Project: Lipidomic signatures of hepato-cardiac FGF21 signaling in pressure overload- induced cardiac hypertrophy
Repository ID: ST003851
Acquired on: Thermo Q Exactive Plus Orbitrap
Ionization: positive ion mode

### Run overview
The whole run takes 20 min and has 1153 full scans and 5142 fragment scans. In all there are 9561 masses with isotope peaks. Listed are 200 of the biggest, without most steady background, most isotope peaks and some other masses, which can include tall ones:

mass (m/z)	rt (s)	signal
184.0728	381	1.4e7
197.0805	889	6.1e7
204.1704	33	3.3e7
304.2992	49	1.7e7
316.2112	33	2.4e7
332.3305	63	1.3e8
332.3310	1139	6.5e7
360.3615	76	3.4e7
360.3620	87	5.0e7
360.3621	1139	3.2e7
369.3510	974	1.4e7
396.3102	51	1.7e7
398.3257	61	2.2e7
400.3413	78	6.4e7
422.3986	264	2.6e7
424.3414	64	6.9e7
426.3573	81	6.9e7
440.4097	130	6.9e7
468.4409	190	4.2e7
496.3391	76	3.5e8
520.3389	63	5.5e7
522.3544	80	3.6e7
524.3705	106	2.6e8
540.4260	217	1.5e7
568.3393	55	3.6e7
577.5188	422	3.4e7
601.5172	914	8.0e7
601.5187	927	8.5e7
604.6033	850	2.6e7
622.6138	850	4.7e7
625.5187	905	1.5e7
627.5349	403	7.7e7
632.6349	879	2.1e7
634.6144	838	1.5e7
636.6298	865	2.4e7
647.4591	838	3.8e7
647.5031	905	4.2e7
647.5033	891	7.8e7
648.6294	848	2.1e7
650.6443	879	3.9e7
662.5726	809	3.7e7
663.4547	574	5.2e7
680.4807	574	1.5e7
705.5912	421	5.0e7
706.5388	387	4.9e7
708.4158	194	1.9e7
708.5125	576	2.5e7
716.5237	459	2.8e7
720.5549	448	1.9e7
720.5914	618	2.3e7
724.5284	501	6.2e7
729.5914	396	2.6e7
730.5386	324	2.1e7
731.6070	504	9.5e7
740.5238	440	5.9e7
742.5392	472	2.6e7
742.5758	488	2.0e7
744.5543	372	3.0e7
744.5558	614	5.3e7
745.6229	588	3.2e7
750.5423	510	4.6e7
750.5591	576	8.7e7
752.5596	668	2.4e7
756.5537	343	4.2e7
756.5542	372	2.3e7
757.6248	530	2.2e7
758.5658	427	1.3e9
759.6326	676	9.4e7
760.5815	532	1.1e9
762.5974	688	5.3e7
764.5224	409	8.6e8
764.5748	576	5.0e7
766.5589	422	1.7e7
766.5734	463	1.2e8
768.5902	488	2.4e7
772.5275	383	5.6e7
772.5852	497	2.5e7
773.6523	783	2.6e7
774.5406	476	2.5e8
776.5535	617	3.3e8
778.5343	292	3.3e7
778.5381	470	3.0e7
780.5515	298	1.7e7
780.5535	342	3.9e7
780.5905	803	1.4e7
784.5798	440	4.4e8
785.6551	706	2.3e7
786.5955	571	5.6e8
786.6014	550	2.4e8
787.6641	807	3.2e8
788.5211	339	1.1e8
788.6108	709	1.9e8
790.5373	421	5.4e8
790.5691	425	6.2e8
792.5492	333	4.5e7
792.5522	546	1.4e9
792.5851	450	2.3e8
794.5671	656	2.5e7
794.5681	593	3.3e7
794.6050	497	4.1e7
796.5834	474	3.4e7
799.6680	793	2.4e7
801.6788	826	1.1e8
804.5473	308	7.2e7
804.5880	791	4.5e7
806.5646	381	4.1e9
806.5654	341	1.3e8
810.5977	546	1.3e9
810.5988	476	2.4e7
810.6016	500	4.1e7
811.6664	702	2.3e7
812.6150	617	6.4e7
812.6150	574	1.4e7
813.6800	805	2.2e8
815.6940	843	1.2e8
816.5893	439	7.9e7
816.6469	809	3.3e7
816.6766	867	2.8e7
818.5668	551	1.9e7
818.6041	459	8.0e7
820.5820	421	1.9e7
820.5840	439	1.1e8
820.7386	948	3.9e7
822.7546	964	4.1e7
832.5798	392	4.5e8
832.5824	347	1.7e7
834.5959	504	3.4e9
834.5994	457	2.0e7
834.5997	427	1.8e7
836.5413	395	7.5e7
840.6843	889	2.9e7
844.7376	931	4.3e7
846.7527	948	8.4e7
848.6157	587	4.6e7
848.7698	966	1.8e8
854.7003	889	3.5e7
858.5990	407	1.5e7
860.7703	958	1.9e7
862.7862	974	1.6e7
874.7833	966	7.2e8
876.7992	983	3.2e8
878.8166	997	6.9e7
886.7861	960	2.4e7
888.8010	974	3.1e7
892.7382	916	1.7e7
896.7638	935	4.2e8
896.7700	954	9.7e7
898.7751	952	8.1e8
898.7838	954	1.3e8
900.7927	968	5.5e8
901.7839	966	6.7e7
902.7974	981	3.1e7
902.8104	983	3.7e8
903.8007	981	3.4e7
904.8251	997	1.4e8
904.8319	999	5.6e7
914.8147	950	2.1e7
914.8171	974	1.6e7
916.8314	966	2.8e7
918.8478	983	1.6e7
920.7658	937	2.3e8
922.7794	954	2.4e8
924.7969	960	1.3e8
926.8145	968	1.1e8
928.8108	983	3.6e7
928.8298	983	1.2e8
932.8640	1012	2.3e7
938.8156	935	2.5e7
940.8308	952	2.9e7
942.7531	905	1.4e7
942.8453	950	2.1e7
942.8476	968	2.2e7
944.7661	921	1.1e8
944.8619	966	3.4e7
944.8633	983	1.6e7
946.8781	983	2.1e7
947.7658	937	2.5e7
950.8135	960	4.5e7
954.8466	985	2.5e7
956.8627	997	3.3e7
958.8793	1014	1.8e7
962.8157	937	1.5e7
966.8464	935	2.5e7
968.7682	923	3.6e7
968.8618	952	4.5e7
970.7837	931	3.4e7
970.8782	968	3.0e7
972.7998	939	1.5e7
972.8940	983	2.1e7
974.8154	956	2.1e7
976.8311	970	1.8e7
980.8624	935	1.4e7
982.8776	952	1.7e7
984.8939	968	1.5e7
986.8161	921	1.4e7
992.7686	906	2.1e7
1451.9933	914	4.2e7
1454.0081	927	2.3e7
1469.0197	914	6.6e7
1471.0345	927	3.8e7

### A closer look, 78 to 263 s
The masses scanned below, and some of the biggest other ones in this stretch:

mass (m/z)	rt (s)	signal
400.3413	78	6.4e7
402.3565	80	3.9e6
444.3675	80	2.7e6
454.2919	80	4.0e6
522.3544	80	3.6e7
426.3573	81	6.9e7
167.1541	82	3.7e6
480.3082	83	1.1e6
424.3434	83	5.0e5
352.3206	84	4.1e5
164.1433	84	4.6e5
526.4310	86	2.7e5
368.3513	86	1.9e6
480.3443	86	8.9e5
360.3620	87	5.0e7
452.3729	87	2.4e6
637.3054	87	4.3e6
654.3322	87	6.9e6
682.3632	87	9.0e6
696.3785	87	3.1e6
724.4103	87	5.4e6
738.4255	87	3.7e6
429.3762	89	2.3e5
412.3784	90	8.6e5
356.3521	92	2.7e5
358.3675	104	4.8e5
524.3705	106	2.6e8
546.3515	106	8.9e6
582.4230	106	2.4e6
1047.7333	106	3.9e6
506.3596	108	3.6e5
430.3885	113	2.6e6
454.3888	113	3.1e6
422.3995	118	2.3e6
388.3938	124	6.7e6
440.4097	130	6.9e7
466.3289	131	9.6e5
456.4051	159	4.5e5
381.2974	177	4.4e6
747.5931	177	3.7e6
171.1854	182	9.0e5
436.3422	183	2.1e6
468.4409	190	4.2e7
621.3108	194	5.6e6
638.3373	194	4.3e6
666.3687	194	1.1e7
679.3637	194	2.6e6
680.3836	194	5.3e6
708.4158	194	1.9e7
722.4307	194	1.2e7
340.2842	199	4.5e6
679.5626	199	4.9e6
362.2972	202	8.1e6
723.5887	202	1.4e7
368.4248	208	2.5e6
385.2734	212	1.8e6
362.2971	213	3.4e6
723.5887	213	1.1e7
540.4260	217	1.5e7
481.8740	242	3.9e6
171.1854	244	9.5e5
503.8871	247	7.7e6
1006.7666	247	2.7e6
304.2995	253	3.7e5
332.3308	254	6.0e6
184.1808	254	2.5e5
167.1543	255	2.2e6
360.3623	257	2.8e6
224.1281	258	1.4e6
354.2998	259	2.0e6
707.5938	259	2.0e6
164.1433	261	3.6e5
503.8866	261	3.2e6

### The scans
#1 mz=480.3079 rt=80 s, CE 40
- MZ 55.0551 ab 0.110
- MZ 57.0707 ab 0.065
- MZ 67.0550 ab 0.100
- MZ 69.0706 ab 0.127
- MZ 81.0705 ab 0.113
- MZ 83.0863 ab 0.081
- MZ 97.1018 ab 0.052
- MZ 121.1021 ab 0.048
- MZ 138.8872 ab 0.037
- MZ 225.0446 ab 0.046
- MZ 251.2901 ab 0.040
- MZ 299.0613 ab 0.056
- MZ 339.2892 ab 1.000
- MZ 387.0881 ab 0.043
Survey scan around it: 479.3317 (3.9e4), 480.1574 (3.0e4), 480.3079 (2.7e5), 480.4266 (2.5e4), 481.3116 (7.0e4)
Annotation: [M+H]+ of LPE 18:1, C23H46NO7P (rule-based lipid annotation). The chain is known only by its carbons and double bonds.

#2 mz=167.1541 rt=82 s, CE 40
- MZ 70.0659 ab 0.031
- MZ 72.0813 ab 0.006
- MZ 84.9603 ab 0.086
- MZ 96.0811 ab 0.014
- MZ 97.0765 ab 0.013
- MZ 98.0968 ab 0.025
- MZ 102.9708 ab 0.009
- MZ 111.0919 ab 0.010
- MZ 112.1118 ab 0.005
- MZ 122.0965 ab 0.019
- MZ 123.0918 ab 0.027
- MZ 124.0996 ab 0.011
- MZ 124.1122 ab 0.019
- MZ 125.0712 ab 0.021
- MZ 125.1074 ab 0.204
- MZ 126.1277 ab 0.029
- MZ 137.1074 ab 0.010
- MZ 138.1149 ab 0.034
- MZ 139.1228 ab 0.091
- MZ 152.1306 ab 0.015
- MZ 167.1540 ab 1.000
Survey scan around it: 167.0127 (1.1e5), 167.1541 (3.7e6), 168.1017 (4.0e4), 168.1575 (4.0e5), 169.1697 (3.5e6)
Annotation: Fragments: 139.1228 C8H15N2+, 125.1074 C7H13N2+, 70.0659 C4H8N+. Ion formula C10H19N2+; adduct and structure open. (p = 0.99)

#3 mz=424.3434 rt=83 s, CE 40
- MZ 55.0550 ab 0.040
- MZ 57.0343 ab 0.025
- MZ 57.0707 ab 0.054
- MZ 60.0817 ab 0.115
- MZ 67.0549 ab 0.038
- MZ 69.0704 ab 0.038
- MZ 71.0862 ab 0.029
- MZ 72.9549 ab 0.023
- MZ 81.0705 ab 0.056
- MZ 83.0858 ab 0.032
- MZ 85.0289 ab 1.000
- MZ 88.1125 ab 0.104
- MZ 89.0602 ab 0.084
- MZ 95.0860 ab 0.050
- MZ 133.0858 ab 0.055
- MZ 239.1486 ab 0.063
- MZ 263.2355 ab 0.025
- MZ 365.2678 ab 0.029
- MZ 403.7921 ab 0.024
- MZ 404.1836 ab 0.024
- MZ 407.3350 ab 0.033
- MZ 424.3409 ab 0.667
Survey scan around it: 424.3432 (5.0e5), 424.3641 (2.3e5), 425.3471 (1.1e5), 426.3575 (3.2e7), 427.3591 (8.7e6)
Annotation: acylcarnitine; CAR 18:2; C25H45NO4; [M+H]+.

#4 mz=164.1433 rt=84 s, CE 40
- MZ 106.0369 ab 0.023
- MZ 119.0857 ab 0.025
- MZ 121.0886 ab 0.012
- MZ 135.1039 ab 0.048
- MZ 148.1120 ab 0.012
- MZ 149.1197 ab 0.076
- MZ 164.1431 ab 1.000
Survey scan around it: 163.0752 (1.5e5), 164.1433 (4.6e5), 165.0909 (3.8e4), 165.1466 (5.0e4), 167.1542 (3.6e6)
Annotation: Peaks explained: 148.1120 C10H14N+, 119.0857 C9H11+. Ion C11H18N+, likely [M+H]+ of C11H17N; structure open. (p = 0.93)

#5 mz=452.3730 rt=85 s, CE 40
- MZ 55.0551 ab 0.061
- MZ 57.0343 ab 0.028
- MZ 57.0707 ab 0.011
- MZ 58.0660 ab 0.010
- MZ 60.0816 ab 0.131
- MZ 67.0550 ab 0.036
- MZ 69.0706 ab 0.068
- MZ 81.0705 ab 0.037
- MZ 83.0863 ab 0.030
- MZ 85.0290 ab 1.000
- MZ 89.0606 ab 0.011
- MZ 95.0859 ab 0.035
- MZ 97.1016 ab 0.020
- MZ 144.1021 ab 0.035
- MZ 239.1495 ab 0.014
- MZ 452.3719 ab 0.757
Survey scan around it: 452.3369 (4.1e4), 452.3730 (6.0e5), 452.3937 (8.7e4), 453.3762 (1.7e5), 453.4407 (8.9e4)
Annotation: Ion formula C27H50NO4+; adduct and structure open. (p = 1.00) Class: Fatty Acyls.

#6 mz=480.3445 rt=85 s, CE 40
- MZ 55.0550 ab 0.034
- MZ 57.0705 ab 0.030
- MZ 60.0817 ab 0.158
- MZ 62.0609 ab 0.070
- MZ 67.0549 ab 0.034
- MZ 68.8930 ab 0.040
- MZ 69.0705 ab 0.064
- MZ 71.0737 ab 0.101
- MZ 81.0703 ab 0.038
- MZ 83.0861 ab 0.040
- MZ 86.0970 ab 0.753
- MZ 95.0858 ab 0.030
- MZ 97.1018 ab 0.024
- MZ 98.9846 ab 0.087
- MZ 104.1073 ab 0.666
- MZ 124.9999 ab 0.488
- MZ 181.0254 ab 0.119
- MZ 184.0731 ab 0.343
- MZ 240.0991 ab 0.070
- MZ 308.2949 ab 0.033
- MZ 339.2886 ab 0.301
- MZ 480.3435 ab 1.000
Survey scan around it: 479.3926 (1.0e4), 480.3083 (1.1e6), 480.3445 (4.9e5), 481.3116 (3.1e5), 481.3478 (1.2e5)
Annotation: Ion C24H51NO6P+, likely [M+H]+ of C24H50NO6P; structure open. (p = 0.92) Class: Glycerophospholipids.

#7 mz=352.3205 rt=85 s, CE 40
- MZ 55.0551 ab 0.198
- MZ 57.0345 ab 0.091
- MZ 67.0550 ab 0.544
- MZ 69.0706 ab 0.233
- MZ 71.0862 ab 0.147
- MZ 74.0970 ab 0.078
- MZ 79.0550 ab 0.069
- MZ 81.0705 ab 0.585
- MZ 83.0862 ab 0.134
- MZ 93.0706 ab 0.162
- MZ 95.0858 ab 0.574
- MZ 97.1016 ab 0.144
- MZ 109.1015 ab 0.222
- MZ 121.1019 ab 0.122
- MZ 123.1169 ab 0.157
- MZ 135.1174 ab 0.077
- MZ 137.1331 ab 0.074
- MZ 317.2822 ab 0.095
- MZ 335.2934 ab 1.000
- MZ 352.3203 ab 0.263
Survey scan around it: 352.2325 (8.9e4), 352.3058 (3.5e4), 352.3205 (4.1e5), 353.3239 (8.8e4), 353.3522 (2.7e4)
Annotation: Ion formula C22H42NO2+; adduct and structure open. (p = 0.99)

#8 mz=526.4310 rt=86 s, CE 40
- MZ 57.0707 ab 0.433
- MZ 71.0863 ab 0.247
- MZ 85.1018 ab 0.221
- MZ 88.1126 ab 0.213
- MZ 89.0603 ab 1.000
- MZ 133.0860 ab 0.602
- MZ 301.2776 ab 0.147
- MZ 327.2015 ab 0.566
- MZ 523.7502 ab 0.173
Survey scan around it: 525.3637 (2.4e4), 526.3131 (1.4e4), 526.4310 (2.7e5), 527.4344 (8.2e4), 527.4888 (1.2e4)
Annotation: Fragment formulas: 327.2015 C14H31O8+, 71.0863 C5H11+, 57.0707 C4H9+. Ion formula C27H60NO8+; adduct and structure open. (p = 1.00) Class: Organooxygen compounds.

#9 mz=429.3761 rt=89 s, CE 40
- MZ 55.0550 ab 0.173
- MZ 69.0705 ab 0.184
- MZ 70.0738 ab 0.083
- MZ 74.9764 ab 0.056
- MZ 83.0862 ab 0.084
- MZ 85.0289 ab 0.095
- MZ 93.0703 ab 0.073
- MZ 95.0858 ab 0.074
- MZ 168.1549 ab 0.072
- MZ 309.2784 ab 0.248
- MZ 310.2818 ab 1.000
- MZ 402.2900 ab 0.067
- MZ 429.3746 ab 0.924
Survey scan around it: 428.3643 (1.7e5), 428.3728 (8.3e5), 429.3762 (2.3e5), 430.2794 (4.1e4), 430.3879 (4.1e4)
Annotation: Fragments with one fitting formula: 95.0858 C7H11+, 85.0289 C4H5O2+, 83.0862 C6H11+, 69.0705 C5H9+, 55.0550 C4H7+.

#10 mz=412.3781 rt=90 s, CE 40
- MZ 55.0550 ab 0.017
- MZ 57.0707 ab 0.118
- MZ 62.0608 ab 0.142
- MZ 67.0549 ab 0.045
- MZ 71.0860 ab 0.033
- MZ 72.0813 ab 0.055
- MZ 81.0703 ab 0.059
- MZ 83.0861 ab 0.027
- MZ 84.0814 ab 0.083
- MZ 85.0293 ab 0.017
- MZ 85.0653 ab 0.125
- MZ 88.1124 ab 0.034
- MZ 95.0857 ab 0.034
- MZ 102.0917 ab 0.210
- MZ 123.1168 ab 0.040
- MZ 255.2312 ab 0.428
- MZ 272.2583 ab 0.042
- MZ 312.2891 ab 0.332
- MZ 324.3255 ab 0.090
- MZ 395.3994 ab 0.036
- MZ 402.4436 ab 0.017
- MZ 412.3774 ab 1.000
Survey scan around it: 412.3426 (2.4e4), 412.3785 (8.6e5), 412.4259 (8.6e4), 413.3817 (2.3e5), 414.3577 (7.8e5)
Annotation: Best ion formula, uncertain: C25H50NO3+. (p = 0.70)

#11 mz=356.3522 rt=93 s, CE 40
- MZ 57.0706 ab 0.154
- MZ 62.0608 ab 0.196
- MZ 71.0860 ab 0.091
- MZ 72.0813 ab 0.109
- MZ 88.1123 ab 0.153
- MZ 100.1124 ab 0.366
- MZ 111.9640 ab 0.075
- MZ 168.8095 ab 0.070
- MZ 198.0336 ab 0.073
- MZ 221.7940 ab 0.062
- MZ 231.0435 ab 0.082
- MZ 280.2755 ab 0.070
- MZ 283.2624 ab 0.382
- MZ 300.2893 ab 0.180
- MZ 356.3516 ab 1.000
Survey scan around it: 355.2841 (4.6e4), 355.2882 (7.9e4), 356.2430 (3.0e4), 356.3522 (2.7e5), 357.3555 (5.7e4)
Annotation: Fragments are those of a N-acylethanolamine. Mass fits NAE 20:0, C22H45NO2, as [M+H]+.

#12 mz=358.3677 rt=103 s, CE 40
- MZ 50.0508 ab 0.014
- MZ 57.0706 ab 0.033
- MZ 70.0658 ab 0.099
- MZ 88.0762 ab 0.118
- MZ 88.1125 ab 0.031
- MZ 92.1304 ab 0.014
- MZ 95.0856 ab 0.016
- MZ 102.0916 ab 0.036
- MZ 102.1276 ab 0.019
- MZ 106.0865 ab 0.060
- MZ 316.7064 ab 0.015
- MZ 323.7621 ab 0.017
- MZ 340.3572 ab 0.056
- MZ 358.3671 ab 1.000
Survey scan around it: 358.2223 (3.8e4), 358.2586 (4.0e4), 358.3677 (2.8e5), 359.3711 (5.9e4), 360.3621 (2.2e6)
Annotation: Ion formula C22H48NO2+; adduct and structure open. (p = 1.00)

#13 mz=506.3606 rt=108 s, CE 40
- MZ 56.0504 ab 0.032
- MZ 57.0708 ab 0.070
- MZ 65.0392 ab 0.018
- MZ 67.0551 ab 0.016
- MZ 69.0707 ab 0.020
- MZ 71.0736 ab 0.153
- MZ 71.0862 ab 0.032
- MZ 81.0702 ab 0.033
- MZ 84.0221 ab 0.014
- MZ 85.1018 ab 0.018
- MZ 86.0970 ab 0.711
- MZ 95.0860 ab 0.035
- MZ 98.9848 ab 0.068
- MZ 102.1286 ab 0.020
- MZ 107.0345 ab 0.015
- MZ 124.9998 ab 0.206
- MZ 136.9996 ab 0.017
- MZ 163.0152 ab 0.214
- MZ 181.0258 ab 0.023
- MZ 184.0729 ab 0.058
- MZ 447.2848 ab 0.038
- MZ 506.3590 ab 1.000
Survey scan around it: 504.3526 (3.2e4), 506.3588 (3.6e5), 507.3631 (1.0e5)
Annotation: Ion formula C26H53NO6P+; adduct and structure open. (p = 1.00) Class: Glycerophospholipids.

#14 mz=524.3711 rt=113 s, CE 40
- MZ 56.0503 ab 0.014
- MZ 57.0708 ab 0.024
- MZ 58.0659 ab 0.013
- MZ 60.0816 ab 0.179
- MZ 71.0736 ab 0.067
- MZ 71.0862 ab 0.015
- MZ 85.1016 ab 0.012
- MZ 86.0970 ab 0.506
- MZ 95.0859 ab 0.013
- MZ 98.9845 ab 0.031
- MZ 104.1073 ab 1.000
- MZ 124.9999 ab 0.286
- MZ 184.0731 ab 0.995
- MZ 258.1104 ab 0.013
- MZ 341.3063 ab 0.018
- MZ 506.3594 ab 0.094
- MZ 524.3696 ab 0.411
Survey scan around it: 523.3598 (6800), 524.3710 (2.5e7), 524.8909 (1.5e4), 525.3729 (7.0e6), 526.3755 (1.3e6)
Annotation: LPC 18:0, C26H54NO7P, [M+H]+; lysophosphatidylcholine by its class-specific fragments.

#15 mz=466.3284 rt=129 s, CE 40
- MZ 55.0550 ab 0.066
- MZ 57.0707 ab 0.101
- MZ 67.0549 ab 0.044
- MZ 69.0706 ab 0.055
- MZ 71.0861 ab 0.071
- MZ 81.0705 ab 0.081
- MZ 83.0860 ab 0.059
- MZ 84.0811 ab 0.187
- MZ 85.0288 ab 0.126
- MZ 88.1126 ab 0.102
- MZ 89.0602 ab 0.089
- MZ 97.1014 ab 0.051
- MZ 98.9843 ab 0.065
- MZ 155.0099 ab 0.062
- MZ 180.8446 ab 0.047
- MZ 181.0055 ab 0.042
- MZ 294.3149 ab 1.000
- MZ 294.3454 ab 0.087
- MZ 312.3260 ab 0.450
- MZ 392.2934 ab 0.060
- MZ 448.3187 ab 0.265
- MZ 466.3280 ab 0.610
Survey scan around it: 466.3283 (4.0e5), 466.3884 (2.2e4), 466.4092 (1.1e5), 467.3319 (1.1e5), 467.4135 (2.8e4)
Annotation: Ion C23H49NO6P+, likely [M+H]+ of C23H48NO6P; structure open. (p = 0.92). Class: Glycerophospholipids.
Candidates for C23H48NO6P [M+H]+, with the chance of each:
  CCCCCCCCC=CCCCCCCCCNCCOP(=O)(O)OCC(O)CO (in silico), p=0.09
  CCCCCCCCC=CCCCCCCCCC(CN)OP(=O)(O)OCC(O)CO, p=0.07
  something else, p=0.84

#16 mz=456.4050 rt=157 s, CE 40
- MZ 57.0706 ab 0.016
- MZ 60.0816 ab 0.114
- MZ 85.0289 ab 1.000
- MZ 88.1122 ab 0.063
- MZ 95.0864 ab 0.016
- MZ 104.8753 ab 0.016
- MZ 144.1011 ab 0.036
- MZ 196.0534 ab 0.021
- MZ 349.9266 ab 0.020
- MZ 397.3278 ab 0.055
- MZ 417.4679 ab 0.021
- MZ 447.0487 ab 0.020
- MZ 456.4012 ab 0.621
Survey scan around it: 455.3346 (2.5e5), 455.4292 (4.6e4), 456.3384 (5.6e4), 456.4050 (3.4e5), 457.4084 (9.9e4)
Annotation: Candidate ion formulas, none certain: C27H54NO4+, score 0.90. If C27H54NO4+: assigned product ions: 88.1122 C5H14N+, 85.0289 C4H5O2+, 60.0816 C3H10N+.

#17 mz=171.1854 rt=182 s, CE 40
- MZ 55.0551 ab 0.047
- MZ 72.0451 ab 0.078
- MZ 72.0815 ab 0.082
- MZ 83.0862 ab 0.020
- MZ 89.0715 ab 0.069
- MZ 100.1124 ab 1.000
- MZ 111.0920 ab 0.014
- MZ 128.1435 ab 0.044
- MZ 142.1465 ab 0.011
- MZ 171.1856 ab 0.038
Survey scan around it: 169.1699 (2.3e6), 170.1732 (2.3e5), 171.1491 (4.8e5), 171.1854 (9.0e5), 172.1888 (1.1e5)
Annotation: Ion C10H23N2+, likely [M+H]+ of C10H22N2; structure open. (p = 0.89)

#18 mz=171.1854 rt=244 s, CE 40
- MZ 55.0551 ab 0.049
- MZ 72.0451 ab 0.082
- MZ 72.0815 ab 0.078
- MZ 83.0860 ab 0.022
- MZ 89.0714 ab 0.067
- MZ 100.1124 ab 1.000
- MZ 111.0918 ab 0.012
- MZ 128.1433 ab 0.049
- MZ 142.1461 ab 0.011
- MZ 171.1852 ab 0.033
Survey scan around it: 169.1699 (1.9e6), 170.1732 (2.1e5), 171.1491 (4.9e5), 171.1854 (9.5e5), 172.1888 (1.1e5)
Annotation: Ion C10H23N2+, likely [M+H]+ of C10H22N2; structure open. (p = 0.89)

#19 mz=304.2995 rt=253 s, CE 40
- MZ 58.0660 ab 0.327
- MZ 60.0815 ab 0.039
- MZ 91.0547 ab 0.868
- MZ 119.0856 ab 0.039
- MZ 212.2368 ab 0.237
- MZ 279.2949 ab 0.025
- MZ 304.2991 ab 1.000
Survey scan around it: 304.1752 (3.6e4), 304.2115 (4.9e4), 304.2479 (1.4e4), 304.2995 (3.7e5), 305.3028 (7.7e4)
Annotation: Assigned ions: 212.2368 C14H30N+, 91.0547 C7H7+, 58.0660 C3H8N+. Benzododecinium, CCCCCCCCCCCC[N+](C)(C)Cc1ccccc1 or a close isomer (C21H38N, [M]+). (p = 0.97) Class: Benzene and substituted derivatives.

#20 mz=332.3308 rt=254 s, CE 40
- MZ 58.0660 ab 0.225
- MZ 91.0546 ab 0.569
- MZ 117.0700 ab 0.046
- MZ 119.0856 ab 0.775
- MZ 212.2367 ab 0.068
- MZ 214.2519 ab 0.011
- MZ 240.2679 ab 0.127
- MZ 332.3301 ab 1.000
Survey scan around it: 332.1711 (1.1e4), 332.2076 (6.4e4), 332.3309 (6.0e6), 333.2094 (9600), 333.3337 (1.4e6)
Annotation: Fragment formulas: 240.2679 C16H34N+, 119.0856 C9H11+, 91.0546 C7H7+, 58.0660 C3H8N+. Best ion formula, uncertain: C23H42N+. (p = 0.79).
Candidates for C23H42N [M]+, with the chance of each:
  dodecyl-[(4-ethylphenyl)methyl]-dimethylazanium, CCCCCCCCCCCC[N+](C)(C)Cc1ccc(CC)cc1, p=0.27
  Benzyl-dimethyl-tetradecylammonium, CCCCCCCCCCCCCC[N+](C)(C)Cc1ccccc1, p=0.08
  dodecyl-dimethyl-(1-phenylpropan-2-yl)azanium, CCCCCCCCCCCC[N+](C)(C)C(C)Cc1ccccc1, p=0.06
  something else, p=0.59

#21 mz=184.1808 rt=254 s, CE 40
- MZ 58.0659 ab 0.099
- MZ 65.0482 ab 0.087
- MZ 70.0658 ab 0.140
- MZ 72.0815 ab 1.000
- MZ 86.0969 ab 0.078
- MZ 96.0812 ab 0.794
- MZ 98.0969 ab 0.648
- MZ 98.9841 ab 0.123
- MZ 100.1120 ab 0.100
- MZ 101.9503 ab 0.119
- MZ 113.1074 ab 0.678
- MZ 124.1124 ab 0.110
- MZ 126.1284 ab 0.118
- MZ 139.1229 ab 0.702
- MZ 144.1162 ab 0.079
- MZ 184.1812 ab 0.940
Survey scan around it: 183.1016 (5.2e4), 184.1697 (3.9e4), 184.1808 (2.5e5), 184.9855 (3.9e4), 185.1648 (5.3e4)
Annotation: Assigned product ions: 139.1229 C8H15N2+, 113.1074 C6H13N2+, 96.0812 C6H10N+, 72.0815 C4H10N+. Ion formula C10H22N3+; adduct and structure open. (p = 0.99).
Candidates for C10H21N3 [M+H]+, with the chance of each:
  N'-(3,4,5,6-tetrahydro-2H-azepin-7-yl)butane-1,4-diamine, NCCCCNC1=NCCCCC1, p=0.21
  something else, p=0.79

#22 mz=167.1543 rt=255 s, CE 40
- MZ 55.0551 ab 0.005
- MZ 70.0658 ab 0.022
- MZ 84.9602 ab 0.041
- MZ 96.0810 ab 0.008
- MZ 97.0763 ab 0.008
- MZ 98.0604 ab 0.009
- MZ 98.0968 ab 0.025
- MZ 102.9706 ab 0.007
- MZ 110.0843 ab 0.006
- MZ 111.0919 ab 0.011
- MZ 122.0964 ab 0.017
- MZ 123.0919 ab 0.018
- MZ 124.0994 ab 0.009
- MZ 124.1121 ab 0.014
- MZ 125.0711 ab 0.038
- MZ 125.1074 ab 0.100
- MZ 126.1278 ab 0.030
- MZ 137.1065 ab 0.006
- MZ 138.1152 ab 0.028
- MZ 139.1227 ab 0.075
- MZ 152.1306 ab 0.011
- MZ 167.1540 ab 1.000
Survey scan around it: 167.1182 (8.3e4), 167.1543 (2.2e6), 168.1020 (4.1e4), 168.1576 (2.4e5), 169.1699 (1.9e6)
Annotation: Ion formula C10H19N2+; adduct and structure open. (p = 0.99)

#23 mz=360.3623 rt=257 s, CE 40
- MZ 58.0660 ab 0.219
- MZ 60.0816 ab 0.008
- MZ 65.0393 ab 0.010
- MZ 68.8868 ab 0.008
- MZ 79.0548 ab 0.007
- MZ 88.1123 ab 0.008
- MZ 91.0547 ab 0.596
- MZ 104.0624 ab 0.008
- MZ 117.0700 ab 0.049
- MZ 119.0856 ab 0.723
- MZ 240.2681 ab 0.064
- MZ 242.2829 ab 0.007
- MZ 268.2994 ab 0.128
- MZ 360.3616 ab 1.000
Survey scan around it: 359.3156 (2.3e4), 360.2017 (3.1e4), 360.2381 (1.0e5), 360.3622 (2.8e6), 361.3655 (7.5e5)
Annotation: Ion formula C25H46N+; adduct and structure open. (p = 1.00) Class: Benzene and substituted derivatives.

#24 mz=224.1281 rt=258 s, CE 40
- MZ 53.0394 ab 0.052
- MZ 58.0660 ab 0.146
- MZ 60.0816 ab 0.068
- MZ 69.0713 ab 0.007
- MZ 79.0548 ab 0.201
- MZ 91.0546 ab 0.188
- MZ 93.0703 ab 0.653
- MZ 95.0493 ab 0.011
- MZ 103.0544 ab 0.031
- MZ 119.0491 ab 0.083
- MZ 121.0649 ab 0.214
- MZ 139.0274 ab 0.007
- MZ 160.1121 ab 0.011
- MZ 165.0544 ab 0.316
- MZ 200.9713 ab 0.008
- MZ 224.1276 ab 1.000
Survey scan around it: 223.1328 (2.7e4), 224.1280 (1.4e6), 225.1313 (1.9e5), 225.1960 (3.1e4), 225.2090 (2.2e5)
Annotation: Fragment formulas: 165.0544 C9H9O3+, 121.0649 C8H9O+, 93.0703 C7H9+, 91.0546 C7H7+, 79.0548 C6H7+, 58.0660 C3H8N+. Ion formula C12H18NO3+; adduct and structure open. (p = 1.00).
Candidates for C12H18NO3 [M]+, with the chance of each:
  tyrosine betaine, C[N+](C)(C)C(Cc1ccc(O)cc1)C(=O)O, p=0.10
  C[N+](C)(C)CC(OC(=O)O)c1ccccc1 (in silico), p=0.05
  something else, p=0.85

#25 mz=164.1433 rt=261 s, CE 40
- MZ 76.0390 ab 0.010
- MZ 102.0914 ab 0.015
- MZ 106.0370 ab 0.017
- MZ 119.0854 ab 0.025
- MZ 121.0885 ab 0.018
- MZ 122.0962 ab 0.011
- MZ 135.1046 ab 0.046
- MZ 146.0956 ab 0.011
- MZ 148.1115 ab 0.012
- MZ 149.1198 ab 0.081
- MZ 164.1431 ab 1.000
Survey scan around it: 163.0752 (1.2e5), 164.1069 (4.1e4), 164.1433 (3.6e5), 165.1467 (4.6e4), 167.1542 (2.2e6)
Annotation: Assigned product ions: 148.1115 C10H14N+, 122.0962 C8H12N+, 119.0854 C9H11+. Ion C11H18N+, likely [M+H]+ of C11H17N; structure open. (p = 0.92)

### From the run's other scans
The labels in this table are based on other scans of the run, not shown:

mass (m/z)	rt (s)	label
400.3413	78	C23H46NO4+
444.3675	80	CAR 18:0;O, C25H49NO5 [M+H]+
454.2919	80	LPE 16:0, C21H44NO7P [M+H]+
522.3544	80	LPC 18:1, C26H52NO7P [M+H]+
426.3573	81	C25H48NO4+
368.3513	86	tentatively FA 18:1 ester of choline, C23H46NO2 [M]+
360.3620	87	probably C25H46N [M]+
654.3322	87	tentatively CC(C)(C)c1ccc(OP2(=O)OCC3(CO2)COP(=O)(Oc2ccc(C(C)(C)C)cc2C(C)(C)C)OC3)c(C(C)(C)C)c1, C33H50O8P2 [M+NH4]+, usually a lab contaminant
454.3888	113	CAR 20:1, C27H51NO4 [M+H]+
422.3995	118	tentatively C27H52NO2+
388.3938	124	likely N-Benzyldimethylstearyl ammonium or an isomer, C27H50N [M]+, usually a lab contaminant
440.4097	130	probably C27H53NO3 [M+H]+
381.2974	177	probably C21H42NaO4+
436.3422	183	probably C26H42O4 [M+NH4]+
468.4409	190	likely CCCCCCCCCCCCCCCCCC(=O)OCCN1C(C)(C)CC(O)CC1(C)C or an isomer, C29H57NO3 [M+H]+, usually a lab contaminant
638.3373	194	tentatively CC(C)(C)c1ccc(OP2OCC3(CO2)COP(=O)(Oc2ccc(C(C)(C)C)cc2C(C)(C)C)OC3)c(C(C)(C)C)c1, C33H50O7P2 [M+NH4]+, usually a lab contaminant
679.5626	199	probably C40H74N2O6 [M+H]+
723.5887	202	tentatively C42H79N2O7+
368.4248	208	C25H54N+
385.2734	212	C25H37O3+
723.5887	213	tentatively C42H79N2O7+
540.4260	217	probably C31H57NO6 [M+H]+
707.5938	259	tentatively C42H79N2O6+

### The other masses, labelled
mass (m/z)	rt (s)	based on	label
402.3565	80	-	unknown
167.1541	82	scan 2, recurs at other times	C10H19N2+ (perhaps background, or a peak's tail)
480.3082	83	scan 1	LPE 18:1, C23H46NO7P [M+H]+
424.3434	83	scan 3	CAR 18:2, C25H45NO4 [M+H]+
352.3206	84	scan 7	C22H42NO2+
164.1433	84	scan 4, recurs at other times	probably C11H17N [M+H]+ (perhaps background, or a peak's tail)
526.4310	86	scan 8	C27H60NO8+
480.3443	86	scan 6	probably C24H50NO6P [M+H]+
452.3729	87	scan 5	C27H50NO4+
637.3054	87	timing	probably [M+H]+ of the molecule that gives 654.3322 (C33H50O8P2), usually a lab contaminant
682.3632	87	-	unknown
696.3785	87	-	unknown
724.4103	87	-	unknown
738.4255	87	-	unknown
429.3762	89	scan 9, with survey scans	probably an isotope peak of 428.3728
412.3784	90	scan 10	tentatively C25H50NO3+
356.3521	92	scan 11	NAE 20:0, C22H45NO2 [M+H]+
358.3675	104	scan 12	C22H48NO2+
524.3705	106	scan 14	LPC 18:0, C26H54NO7P [M+H]+
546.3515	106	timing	probably [M+Na]+ of the molecule that gives 524.3705 (LPC 18:0)
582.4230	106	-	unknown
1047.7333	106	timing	probably [2M+H]+ of the molecule that gives 524.3705 (LPC 18:0)
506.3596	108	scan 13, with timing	probably [M+H-H2O]+ of the molecule that gives 524.3705 (LPC 18:0)
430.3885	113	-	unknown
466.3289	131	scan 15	probably C23H48NO6P [M+H]+
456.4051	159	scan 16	unknown
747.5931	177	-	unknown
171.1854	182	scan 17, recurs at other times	probably C10H22N2 [M+H]+ (perhaps background, or a peak's tail)
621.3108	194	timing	probably [M+H]+ of the molecule that gives 638.3373 (C33H50O7P2), usually a lab contaminant
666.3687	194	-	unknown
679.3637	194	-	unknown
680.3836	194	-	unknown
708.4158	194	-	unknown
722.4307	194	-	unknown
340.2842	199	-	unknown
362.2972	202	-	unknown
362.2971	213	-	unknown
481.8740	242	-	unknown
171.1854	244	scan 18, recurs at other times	probably C10H22N2 [M+H]+ (perhaps background, or a peak's tail)
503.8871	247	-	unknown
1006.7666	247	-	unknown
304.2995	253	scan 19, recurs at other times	Benzododecinium or an isomer, C21H38N [M]+, usually a lab contaminant (perhaps background, or a peak's tail)
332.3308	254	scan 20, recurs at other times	tentatively C23H42N+ (perhaps background, or a peak's tail)
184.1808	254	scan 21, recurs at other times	C10H22N3+ (perhaps background, or a peak's tail)
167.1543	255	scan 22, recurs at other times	C10H19N2+ (perhaps background, or a peak's tail)
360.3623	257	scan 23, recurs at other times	C25H46N+ (perhaps background, or a peak's tail)
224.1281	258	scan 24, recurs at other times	C12H18NO3+ (perhaps background, or a peak's tail)
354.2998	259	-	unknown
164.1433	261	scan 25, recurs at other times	probably C11H17N [M+H]+ (perhaps background, or a peak's tail)
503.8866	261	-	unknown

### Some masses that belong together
- At 87 s, 2 masses probably come from one molecule, tentatively CC(C)(C)c1ccc(OP2(=O)OCC3(CO2)COP(=O)(Oc2ccc(C(C)(C)C)cc2C(C)(C)C)OC3)c(C(C)(C)C)c1 (C33H50O8P2), usually a lab contaminant: 654.3322 [M+NH4]+ and 637.3054 [M+H]+.
- At 106 s, 4 masses probably come from one molecule, LPC 18:0 (C26H54NO7P): 524.3705 [M+H]+, 546.3515 [M+Na]+, 506.3596 [M+H-H2O]+ and 1047.7333 [2M+H]+.
- At 194 s, 2 masses probably come from one molecule, tentatively CC(C)(C)c1ccc(OP2OCC3(CO2)COP(=O)(Oc2ccc(C(C)(C)C)cc2C(C)(C)C)OC3)c(C(C)(C)C)c1 (C33H50O7P2), usually a lab contaminant: 638.3373 [M+NH4]+ and 621.3108 [M+H]+.